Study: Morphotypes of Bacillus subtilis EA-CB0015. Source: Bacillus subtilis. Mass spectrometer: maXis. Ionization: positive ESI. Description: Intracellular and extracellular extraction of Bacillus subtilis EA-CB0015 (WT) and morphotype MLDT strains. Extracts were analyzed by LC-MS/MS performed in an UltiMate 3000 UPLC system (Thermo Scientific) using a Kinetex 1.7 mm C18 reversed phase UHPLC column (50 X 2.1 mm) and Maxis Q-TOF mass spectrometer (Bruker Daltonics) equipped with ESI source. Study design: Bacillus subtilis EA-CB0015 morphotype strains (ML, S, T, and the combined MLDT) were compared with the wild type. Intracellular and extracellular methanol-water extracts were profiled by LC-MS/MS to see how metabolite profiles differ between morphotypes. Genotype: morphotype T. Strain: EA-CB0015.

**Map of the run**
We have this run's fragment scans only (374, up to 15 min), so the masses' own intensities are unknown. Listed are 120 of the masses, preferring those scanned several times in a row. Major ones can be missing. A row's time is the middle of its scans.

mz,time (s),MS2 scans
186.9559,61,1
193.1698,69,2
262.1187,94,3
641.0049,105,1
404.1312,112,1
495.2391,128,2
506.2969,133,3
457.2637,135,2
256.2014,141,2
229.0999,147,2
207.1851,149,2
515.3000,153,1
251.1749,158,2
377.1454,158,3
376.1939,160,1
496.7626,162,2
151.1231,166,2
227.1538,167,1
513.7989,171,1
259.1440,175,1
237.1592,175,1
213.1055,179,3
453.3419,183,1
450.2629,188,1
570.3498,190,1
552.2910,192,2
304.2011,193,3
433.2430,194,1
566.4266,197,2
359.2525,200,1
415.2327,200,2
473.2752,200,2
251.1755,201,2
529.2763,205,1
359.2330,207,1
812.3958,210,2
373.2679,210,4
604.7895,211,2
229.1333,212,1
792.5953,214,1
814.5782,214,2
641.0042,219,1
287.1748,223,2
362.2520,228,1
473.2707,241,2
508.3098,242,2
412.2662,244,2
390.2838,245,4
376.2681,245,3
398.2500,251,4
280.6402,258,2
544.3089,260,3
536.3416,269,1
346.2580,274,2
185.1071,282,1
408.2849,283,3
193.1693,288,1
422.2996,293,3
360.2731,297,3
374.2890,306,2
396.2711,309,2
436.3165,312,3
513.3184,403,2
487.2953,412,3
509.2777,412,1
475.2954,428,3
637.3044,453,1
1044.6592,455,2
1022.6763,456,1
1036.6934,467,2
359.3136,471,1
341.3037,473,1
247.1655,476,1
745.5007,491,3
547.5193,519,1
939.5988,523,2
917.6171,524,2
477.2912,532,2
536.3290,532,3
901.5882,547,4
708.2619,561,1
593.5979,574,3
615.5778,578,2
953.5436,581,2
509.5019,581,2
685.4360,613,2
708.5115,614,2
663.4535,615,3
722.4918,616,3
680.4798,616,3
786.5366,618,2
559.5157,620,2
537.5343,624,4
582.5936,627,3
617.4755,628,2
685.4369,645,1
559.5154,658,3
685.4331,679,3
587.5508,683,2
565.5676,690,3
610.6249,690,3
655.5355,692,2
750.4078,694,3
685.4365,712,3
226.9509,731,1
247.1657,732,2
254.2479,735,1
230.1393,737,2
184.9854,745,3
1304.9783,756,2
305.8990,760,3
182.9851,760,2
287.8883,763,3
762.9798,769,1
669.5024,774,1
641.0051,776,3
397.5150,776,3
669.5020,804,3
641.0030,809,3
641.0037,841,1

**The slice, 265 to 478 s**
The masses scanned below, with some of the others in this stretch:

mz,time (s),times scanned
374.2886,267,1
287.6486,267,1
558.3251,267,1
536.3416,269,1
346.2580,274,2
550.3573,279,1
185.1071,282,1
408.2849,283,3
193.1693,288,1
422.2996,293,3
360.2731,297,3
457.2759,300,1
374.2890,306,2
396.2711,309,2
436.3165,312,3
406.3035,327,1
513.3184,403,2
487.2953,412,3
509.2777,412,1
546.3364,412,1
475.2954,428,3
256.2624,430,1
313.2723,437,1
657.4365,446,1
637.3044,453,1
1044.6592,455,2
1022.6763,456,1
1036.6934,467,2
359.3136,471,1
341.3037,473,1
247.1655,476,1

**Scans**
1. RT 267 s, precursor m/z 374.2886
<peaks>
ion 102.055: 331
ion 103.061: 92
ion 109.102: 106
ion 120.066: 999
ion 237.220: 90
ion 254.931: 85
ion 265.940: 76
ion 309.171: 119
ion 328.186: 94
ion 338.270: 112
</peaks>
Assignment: Tentative composition C20H40NO5+. (p = 0.71). Likely class: Carboxylic acids and derivatives.
Peaks: 102.055 C4H8NO2+; 109.102 C8H13+; 120.066 C4H10NO3+; 338.270 C20H36NO3+ (2 H2O lost)

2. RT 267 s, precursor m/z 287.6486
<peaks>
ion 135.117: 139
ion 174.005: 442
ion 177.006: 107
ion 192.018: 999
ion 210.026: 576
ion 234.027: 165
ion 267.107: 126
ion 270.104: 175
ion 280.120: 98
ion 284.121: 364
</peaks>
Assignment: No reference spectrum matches. Formula: undetermined.

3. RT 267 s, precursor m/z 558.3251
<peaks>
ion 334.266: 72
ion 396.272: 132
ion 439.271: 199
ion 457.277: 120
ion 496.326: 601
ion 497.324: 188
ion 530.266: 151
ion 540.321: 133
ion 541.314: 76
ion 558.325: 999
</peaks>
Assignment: Tentative composition C26H49NNaO10+. This ion alone may not settle the call. (p = 0.86).
Peaks: 396.272 C20H39NNaO5+ (C6H10O5 lost); 496.326 C25H47NNaO7+ (CH2O3 lost); 540.321 C26H47NNaO9+ (H2O lost); 558.325 C26H49NNaO10+ precursor

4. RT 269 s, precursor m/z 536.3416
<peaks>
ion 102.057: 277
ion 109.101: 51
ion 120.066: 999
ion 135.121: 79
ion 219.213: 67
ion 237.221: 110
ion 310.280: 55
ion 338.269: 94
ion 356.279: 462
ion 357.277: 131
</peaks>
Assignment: Likely formula C26H49NO10 ([M+H]+, ion C26H50NO10+). (p = 0.73).
Peaks: 109.101 C8H13+; 120.066 C4H10NO3+; 219.213 C16H27+; 237.221 C16H29O+; 338.269 C20H36NO3+ (C6H14O7 lost); 356.279 C20H38NO4+ (C6H12O6 lost); 357.277 C24H37O2+

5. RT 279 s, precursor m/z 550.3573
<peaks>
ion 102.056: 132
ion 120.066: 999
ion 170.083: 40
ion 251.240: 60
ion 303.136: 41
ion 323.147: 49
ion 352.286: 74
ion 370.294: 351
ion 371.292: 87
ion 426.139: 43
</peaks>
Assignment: Likely formula C27H51NO10 ([M+H]+, ion C27H52NO10+). (p = 0.82).
Peaks: 102.056 C4H8NO2+; 120.066 C4H10NO3+; 251.240 C17H31O+; 352.286 C21H38NO3+ (C6H14O7 lost); 370.294 C21H40NO4+ (C6H12O6 lost)

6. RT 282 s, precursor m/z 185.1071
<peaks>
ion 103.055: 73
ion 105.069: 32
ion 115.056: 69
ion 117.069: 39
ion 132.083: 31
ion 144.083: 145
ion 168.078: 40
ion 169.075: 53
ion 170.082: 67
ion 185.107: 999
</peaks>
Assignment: Ion formula C12H13N2+; adduct and structure open.

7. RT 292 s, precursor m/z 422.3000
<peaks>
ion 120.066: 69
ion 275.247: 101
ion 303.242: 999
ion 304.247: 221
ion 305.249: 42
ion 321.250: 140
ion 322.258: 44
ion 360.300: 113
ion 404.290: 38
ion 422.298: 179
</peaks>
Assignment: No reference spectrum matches. Formula candidates: C21H45NO5P+ 0.08. Small ions: 120.066 C4H10NO3+.

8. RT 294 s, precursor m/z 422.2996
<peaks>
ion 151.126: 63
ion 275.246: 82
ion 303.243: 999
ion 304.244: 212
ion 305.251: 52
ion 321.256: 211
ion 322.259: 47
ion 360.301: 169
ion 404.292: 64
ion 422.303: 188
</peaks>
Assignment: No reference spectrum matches. Formula candidates: C23H40N3O4+ 0.77. Top candidate: [M+H]+ of C23H39N3O4. Under C23H40N3O4+: assigned product ions: 404.292 C23H38N3O3+, 360.301 C22H38N3O+, 321.256 C19H33N2O2+, 305.251 C20H33O2+, 303.243 C19H31N2O+.

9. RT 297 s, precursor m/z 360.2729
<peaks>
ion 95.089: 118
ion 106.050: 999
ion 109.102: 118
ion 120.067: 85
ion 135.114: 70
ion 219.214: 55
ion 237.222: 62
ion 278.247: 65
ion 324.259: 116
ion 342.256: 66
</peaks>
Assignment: Likely formula C19H37NO5 ([M+H]+, ion C19H38NO5+). A better scan would help confirm this. (p = 0.92).
Peaks: 106.050 C3H8NO3+; 109.102 C8H13+; 120.067 C4H10NO3+; 237.222 C16H29O+ (C3H9NO4 lost); 278.247 C18H32NO+

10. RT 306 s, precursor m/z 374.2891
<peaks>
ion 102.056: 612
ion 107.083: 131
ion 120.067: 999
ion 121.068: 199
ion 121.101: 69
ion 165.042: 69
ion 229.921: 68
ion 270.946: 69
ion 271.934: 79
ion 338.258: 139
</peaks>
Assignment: Likely formula C20H39NO5 ([M+H]+, ion C20H40NO5+). Some main peaks are unassigned, so the spectrum may be mixed.

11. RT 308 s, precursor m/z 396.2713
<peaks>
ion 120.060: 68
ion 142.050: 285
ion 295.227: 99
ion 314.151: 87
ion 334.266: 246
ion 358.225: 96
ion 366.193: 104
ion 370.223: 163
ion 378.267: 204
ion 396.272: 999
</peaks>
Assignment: Elutes with scan 10, and the two masses fit one molecule, C20H39NO5, as [M+H]+ there and [M+Na]+ here. The ion is then C20H39NNaO5+.

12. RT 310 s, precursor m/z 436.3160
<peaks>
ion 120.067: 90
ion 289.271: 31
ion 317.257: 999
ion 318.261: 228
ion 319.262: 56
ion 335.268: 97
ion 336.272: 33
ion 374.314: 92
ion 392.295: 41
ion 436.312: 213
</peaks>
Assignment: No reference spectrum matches. Formula candidates: C24H42N3O4+ 0.65. Top candidate: [M+H]+ of C24H41N3O4. Under C24H42N3O4+: peaks explained: 392.295 C22H38N3O3+, 335.268 C20H35N2O2+, 120.067 C4H10NO3+.

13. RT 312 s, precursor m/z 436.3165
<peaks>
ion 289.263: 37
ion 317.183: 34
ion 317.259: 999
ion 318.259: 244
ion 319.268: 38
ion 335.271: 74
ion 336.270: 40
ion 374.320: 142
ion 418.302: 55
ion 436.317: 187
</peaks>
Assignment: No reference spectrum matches. Formula candidates: C24H42N3O4+ 0.34.

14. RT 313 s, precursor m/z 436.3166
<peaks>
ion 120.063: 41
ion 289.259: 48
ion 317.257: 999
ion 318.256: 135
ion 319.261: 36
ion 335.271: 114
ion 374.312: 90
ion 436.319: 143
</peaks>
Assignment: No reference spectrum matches. Formula candidates: C24H42N3O4+ 0.25.

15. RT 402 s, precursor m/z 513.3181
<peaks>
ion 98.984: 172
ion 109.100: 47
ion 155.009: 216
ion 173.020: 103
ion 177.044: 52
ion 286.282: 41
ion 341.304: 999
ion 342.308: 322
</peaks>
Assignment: Probably LPG 18:0, C24H49O9P, as [M+H]+. (p = 0.71).
Peaks: 98.984 H4O4P+; 109.100 C8H13+; 173.020 C3H10O6P+; 341.304 C21H41O3+ (C3H9O6P lost)

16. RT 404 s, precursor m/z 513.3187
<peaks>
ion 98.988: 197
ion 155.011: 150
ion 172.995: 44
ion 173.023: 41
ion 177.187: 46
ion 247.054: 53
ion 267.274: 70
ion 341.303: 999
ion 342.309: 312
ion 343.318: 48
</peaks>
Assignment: Tentatively the lipid LPG 18:0 (C24H49O9P, [M+H]+). A better scan would help confirm this. (p = 0.69).
Peaks: 155.011 C3H8O5P+; 341.303 C21H41O3+ (C3H9O6P lost)

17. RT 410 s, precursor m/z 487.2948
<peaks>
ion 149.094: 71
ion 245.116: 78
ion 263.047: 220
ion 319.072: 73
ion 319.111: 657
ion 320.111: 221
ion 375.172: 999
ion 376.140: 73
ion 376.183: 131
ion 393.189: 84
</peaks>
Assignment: Tentatively CC(C)(C)c1cc2c(c(C(C)(C)C)c1)OP(=O)(O)Oc1c(cc(C(C)(C)C)cc1C(C)(C)C)C2 (C29H43O4P, [M+H]+). A better scan would help confirm this. (p = 0.53).
Structure candidates for C29H43O4P [M+H]+, most likely first: 53% CC(C)(C)c1cc2c(c(C(C)(C)C)c1)OP(=O)(O)Oc1c(cc(C(C)(C)C)cc1C(C)(C)C)C2; 47% not listed
Peaks: 263.047 C13H12O4P+; 319.111 C17H20O4P+ (C12H24 lost); 375.172 C21H28O4P+ (C8H16 lost)

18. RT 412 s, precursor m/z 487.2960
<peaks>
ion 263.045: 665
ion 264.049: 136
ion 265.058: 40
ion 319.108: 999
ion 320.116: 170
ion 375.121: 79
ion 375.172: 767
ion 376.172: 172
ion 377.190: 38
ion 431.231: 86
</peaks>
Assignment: Tentatively CC(C)(C)c1cc2c(c(C(C)(C)C)c1)OP(=O)(O)Oc1c(cc(C(C)(C)C)cc1C(C)(C)C)C2 (C29H43O4P, [M+H]+). (p = 0.52). Likely class: Organic phosphoric acids and derivatives.
Structure candidates for C29H43O4P [M+H]+, most likely first: 52% CC(C)(C)c1cc2c(c(C(C)(C)C)c1)OP(=O)(O)Oc1c(cc(C(C)(C)C)cc1C(C)(C)C)C2; 4% CC(C)(C)c1ccc2c(C(C)(C)C)c1Cc1c(C(C)(C)C)ccc(c1C(C)(C)C)OP(=O)(O)O2; 4% COP1(=O)Oc2c(cc(C(C)(C)C)cc2C(C)(C)C)-c2cc(C(C)(C)C)cc(C(C)(C)C)c2O1; 4% CC(C)(C)c1cc2c(c(C(C)(C)C)c1)Cc1c(cc(C(C)(C)C)cc1C(C)(C)C)OP(=O)(O)O2; 36% not listed
Peaks: 263.045 C13H12O4P+; 319.108 C17H20O4P+ (C12H24 lost); 375.172 C21H28O4P+ (C8H16 lost)

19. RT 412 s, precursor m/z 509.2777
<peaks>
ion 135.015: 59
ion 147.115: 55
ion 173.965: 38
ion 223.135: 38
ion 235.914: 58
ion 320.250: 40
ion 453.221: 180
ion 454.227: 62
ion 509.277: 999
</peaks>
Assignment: Comes out with scan 17, and the two masses fit one molecule, C29H43O4P, as [M+H]+ there and [M+Na]+ here. Tentatively CC(C)(C)c1cc2c(c(C(C)(C)C)c1)OP(=O)(O)Oc1c(cc(C(C)(C)C)cc1C(C)(C)C)C2 (C29H43O4P, [M+Na]+). This ion alone may not settle the call. (p = 0.53).
Peaks: 453.221 C25H35NaO4P+ (C4H8 lost); 509.277 C29H43NaO4P+ precursor

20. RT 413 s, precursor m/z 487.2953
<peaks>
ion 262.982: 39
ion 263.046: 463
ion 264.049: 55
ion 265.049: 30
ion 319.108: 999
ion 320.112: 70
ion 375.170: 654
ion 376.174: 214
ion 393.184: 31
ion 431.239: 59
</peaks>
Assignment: Tentatively CC(C)(C)c1cc2c(c(C(C)(C)C)c1)OP(=O)(O)Oc1c(cc(C(C)(C)C)cc1C(C)(C)C)C2 (C29H43O4P, [M+H]+). (p = 0.57).
Structure candidates for C29H43O4P [M+H]+, most likely first: 57% CC(C)(C)c1cc2c(c(C(C)(C)C)c1)OP(=O)(O)Oc1c(cc(C(C)(C)C)cc1C(C)(C)C)C2; 43% not listed
Peaks: 263.046 C13H12O4P+; 319.108 C17H20O4P+ (C12H24 lost); 375.170 C21H28O4P+ (C8H16 lost); 431.239 C25H36O4P+ (C4H8 lost)

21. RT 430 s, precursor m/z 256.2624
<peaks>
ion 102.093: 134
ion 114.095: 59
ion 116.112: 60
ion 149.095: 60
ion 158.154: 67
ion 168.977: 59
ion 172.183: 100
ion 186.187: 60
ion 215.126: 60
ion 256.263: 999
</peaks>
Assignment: Tentative composition C16H34NO+.

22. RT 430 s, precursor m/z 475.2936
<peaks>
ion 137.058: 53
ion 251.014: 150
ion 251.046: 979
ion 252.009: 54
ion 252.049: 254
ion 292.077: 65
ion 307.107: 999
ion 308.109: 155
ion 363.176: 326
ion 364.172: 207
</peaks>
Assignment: Ion formula C28H44O4P+; adduct and structure open. A better scan would help confirm this.

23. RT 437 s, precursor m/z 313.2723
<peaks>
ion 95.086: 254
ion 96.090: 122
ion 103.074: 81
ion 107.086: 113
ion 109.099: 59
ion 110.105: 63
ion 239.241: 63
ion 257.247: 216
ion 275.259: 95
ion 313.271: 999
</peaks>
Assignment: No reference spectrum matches. Formula: undetermined. Small ions: 107.086 C8H11+, 95.086 C7H11+.

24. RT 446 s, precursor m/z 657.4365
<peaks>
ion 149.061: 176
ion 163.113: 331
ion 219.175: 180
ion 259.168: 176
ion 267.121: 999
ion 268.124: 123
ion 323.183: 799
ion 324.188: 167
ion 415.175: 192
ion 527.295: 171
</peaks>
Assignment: Tentatively CC(C)(C)c1cc(CCC(=O)OCC(CO)(CO)COC(=O)CCc2cc(C(C)(C)C)c(O)c(C(C)(C)C)c2)cc(C(C)(C)C)c1O (C39H60O8, [M+H]+). (p = 0.61). Likely class: Benzene and substituted derivatives.
Structure candidates for C39H60O8 [M+H]+, most likely first: 61% CC(C)(C)c1cc(CCC(=O)OCC(CO)(CO)COC(=O)CCc2cc(C(C)(C)C)c(O)c(C(C)(C)C)c2)cc(C(C)(C)C)c1O; 7% CC(C)(C)c1cc(CCC(=O)OCC(C)(COC(=O)CCc2cc(C(C)(C)C)c(O)c(C(C)(C)C)c2)C(O)O)cc(C(C)(C)C)c1O; 32% not listed
Peaks: 149.061 C9H9O2+; 163.113 C11H15O+; 219.175 C15H23O+; 259.168 C17H23O2+; 267.121 C14H19O5+; 323.183 C25H23+; 415.175 C23H27O7+

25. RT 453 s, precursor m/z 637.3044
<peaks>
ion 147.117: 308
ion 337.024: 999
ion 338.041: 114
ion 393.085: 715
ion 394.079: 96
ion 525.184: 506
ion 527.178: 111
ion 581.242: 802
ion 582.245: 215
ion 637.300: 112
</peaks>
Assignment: Tentative composition C33H51O8P2+. (p = 0.58).
Structure candidates for C33H50O8P2 [M+H]+, most likely first: 47% CC(C)(C)c1ccc(OP2(=O)OCC3(CO2)COP(=O)(Oc2ccc(C(C)(C)C)cc2C(C)(C)C)OC3)c(C(C)(C)C)c1; 53% not listed
Peaks: 147.117 C11H15+; 393.085 C15H23O8P2+; 525.184 C25H35O8P2+ (C8H16 lost); 581.242 C29H43O8P2+ (C4H8 lost); 637.300 C33H51O8P2+ precursor

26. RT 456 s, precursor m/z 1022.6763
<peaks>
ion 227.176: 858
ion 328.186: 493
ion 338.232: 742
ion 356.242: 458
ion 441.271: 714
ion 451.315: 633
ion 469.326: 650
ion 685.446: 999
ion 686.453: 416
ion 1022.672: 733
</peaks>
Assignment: [M+H]+ of C52H91N7O13: Surfactin B, CC(C)CCCCCCCCC1CC(=O)NC(CCC(=O)O)C(=O)NC(CC(C)C)C(=O)NC(CC(C)C)C(=O)NC(C(C)C)C(=O)NC(CC(=O)O)C(=O)NC(CC(C)C)C(=O)NC(CC(C)C)C(=O)O1, or an isomer much like it. (p = 0.91). Likely class: Peptidomimetics.
Structure candidates for C52H91N7O13 [M+H]+, most likely first: 7% Surfactin, CCCCCCCCCCCC1CC(=O)NC(CCC(=O)O)C(=O)NC(CC(C)C)C(=O)NC(CC(C)C)C(=O)NC(C(C)C)C(=O)NC(CC(=O)O)C(=O)NC(CC(C)C)C(=O)NC(CC(C)C)C(=O)O1; 7% Surfactin B, CC(C)CCCCCCCCC1CC(=O)NC(CCC(=O)O)C(=O)NC(CC(C)C)C(=O)NC(CC(C)C)C(=O)NC(C(C)C)C(=O)NC(CC(=O)O)C(=O)NC(CC(C)C)C(=O)NC(CC(C)C)C(=O)O1; 4% CCC(C)C1NC(=O)C(CC(C)C)NC(=O)C(CC(=O)O)NC(=O)C(C(C)C)NC(=O)C(CC(C)C)NC(=O)C(CC(C)C)NC(=O)C(CCC(=O)O)NC(=O)CC(CCCCCCCCC(C)C)OC1=O; 82% not listed
Peaks: 227.176 C12H23N2O2+; 1022.672 C52H92N7O13+ precursor

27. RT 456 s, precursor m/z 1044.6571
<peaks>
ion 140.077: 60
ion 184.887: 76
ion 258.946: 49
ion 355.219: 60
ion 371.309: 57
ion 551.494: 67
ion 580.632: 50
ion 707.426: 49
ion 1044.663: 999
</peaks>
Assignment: Elutes with scan 26, and together they fit one molecule, C52H91N7O13, as [M+H]+ there and [M+Na]+ here. The ion is then C52H91N7NaO13+.
Peaks: 258.946 C4N2NaO10+; 580.632 C36H78N5+; 1044.663 C52H91N7NaO13+ precursor

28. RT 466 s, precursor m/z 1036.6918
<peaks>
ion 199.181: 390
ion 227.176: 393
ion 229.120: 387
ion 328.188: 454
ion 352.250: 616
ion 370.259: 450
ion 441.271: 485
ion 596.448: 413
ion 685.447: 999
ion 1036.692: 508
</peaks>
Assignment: Likely formula C53H93N7O13 ([M+H]+, ion C53H94N7O13+). (p = 0.94).
Structure candidates for C53H93N7O13 [M+H]+, most likely first: 11% Surfactin C, CC(C)CCCCCCCCCC1CC(O)=NC(CCC(=O)O)C(O)=NC(CC(C)C)C(O)=NC(CC(C)C)C(O)=NC(C(C)C)C(O)=NC(CC(=O)O)C(O)=NC(CC(C)C)C(O)=NC(CC(C)C)C(=O)O1; 11% CCCCCCCCCCCCC1CC(=O)NC(CCC(=O)O)C(=O)NC(CC(C)C)C(=O)NC(CC(C)C)C(=O)NC(C(C)C)C(=O)NC(CC(=O)O)C(=O)NC(CC(C)C)C(=O)NC(CC(C)C)C(=O)O1; 6% CCC(C)CCCCCCCCC1CC(O)=NC(CCC(=O)O)C(O)=NC(CC(C)C)C(O)=NC(CC(C)C)C(O)=NC(C(C)C)C(O)=NC(CC(=O)O)C(O)=NC(CC(C)C)C(O)=NC(CC(C)C)C(=O)O1; 4% CC(C)CCCCCCCCCCC1OC(=O)C(CC(C)C)NC(=O)C(CC(C)C)NC(=O)C(CC(=O)O)NC(=O)C(C(C)C)NC(=O)C(CC(C)C)NC(=O)C(CC(C)C)NC(=O)C(CCC(=O)O)NC1=O; 68% not listed
Peaks: 199.181 C11H23N2O+; 227.176 C12H23N2O2+; 1036.692 C53H94N7O13+ precursor

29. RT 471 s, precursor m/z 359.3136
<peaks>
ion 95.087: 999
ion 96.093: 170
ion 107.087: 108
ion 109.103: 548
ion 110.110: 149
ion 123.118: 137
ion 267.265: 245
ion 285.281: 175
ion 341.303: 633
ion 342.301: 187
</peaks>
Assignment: Ion formula C21H43O4+; adduct and structure open.

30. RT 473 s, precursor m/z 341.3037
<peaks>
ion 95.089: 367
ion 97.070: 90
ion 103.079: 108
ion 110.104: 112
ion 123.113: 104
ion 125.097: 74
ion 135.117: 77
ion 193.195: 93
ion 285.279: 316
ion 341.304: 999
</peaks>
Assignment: Ion formula C21H41O3+; adduct and structure open. A better scan would help confirm this.

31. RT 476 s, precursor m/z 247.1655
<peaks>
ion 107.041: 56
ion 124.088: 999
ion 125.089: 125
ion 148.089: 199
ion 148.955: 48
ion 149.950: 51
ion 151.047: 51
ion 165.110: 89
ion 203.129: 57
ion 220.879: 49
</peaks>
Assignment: The ion at 124.088 would be the monomer if this is a proton-bound dimer. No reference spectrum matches. Formula candidates: C11H23N2O4+ 0.14.

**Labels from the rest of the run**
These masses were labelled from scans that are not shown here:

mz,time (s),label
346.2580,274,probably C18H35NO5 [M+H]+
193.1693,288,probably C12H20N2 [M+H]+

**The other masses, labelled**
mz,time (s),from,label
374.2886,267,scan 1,tentatively C20H40NO5+
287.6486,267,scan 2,unlabelled
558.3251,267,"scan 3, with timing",probably [M+Na]+ of the molecule that gives 536.3416 (C26H49NO10)
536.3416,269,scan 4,probably C26H49NO10 [M+H]+
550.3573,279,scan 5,probably C27H51NO10 [M+H]+
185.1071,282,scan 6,probably C12H13N2+
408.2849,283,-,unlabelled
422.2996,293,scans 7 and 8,unlabelled
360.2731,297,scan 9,probably C19H37NO5 [M+H]+
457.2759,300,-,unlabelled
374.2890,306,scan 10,probably C20H39NO5 [M+H]+ (the spectrum may be mixed)
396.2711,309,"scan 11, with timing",probably [M+Na]+ of the molecule that gives 374.2890 (C20H39NO5)
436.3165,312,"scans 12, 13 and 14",unlabelled
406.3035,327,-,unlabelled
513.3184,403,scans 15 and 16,"likely LPG 18:0, C24H49O9P [M+H]+"
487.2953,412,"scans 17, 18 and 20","tentatively CC(C)(C)c1cc2c(c(C(C)(C)C)c1)OP(=O)(O)Oc1c(cc(C(C)(C)C)cc1C(C)(C)C)C2, C29H43O4P [M+H]+, usually a lab contaminant"
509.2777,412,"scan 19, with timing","probably [M+Na]+ of the molecule that gives 487.2953 (C29H43O4P), usually a lab contaminant"
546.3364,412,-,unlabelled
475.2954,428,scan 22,probably C28H44O4P+
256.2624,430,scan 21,tentatively C16H34NO+
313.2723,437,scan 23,unlabelled
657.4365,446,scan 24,"tentatively CC(C)(C)c1cc(CCC(=O)OCC(CO)(CO)COC(=O)CCc2cc(C(C)(C)C)c(O)c(C(C)(C)C)c2)cc(C(C)(C)C)c1O, C39H60O8 [M+H]+, usually a lab contaminant"
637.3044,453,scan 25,tentatively C33H51O8P2+
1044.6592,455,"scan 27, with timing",probably [M+Na]+ of the molecule that gives 1022.6763 (Surfactin B or an isomer)
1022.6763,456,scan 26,"Surfactin B or an isomer, C52H91N7O13 [M+H]+"
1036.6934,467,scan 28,probably C53H93N7O13 [M+H]+
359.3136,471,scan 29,probably C21H43O4+
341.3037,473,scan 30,probably C21H41O3+
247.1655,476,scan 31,unlabelled

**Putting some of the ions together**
- At 269 s, 2 masses probably come from one molecule, C26H49NO10: 536.3416 [M+H]+ and 558.3251 [M+Na]+.
- At 306 s, 2 masses probably come from one molecule, C20H39NO5: 374.2890 [M+H]+ and 396.2711 [M+Na]+.
- At 412 s, 2 masses probably come from one molecule, tentatively CC(C)(C)c1cc2c(c(C(C)(C)C)c1)OP(=O)(O)Oc1c(cc(C(C)(C)C)cc1C(C)(C)C)C2 (C29H43O4P), usually a lab contaminant: 487.2953 [M+H]+ and 509.2777 [M+Na]+.
- At 456 s, 2 masses probably come from one molecule, Surfactin B or an isomer (C52H91N7O13): 1022.6763 [M+H]+ and 1044.6592 [M+Na]+.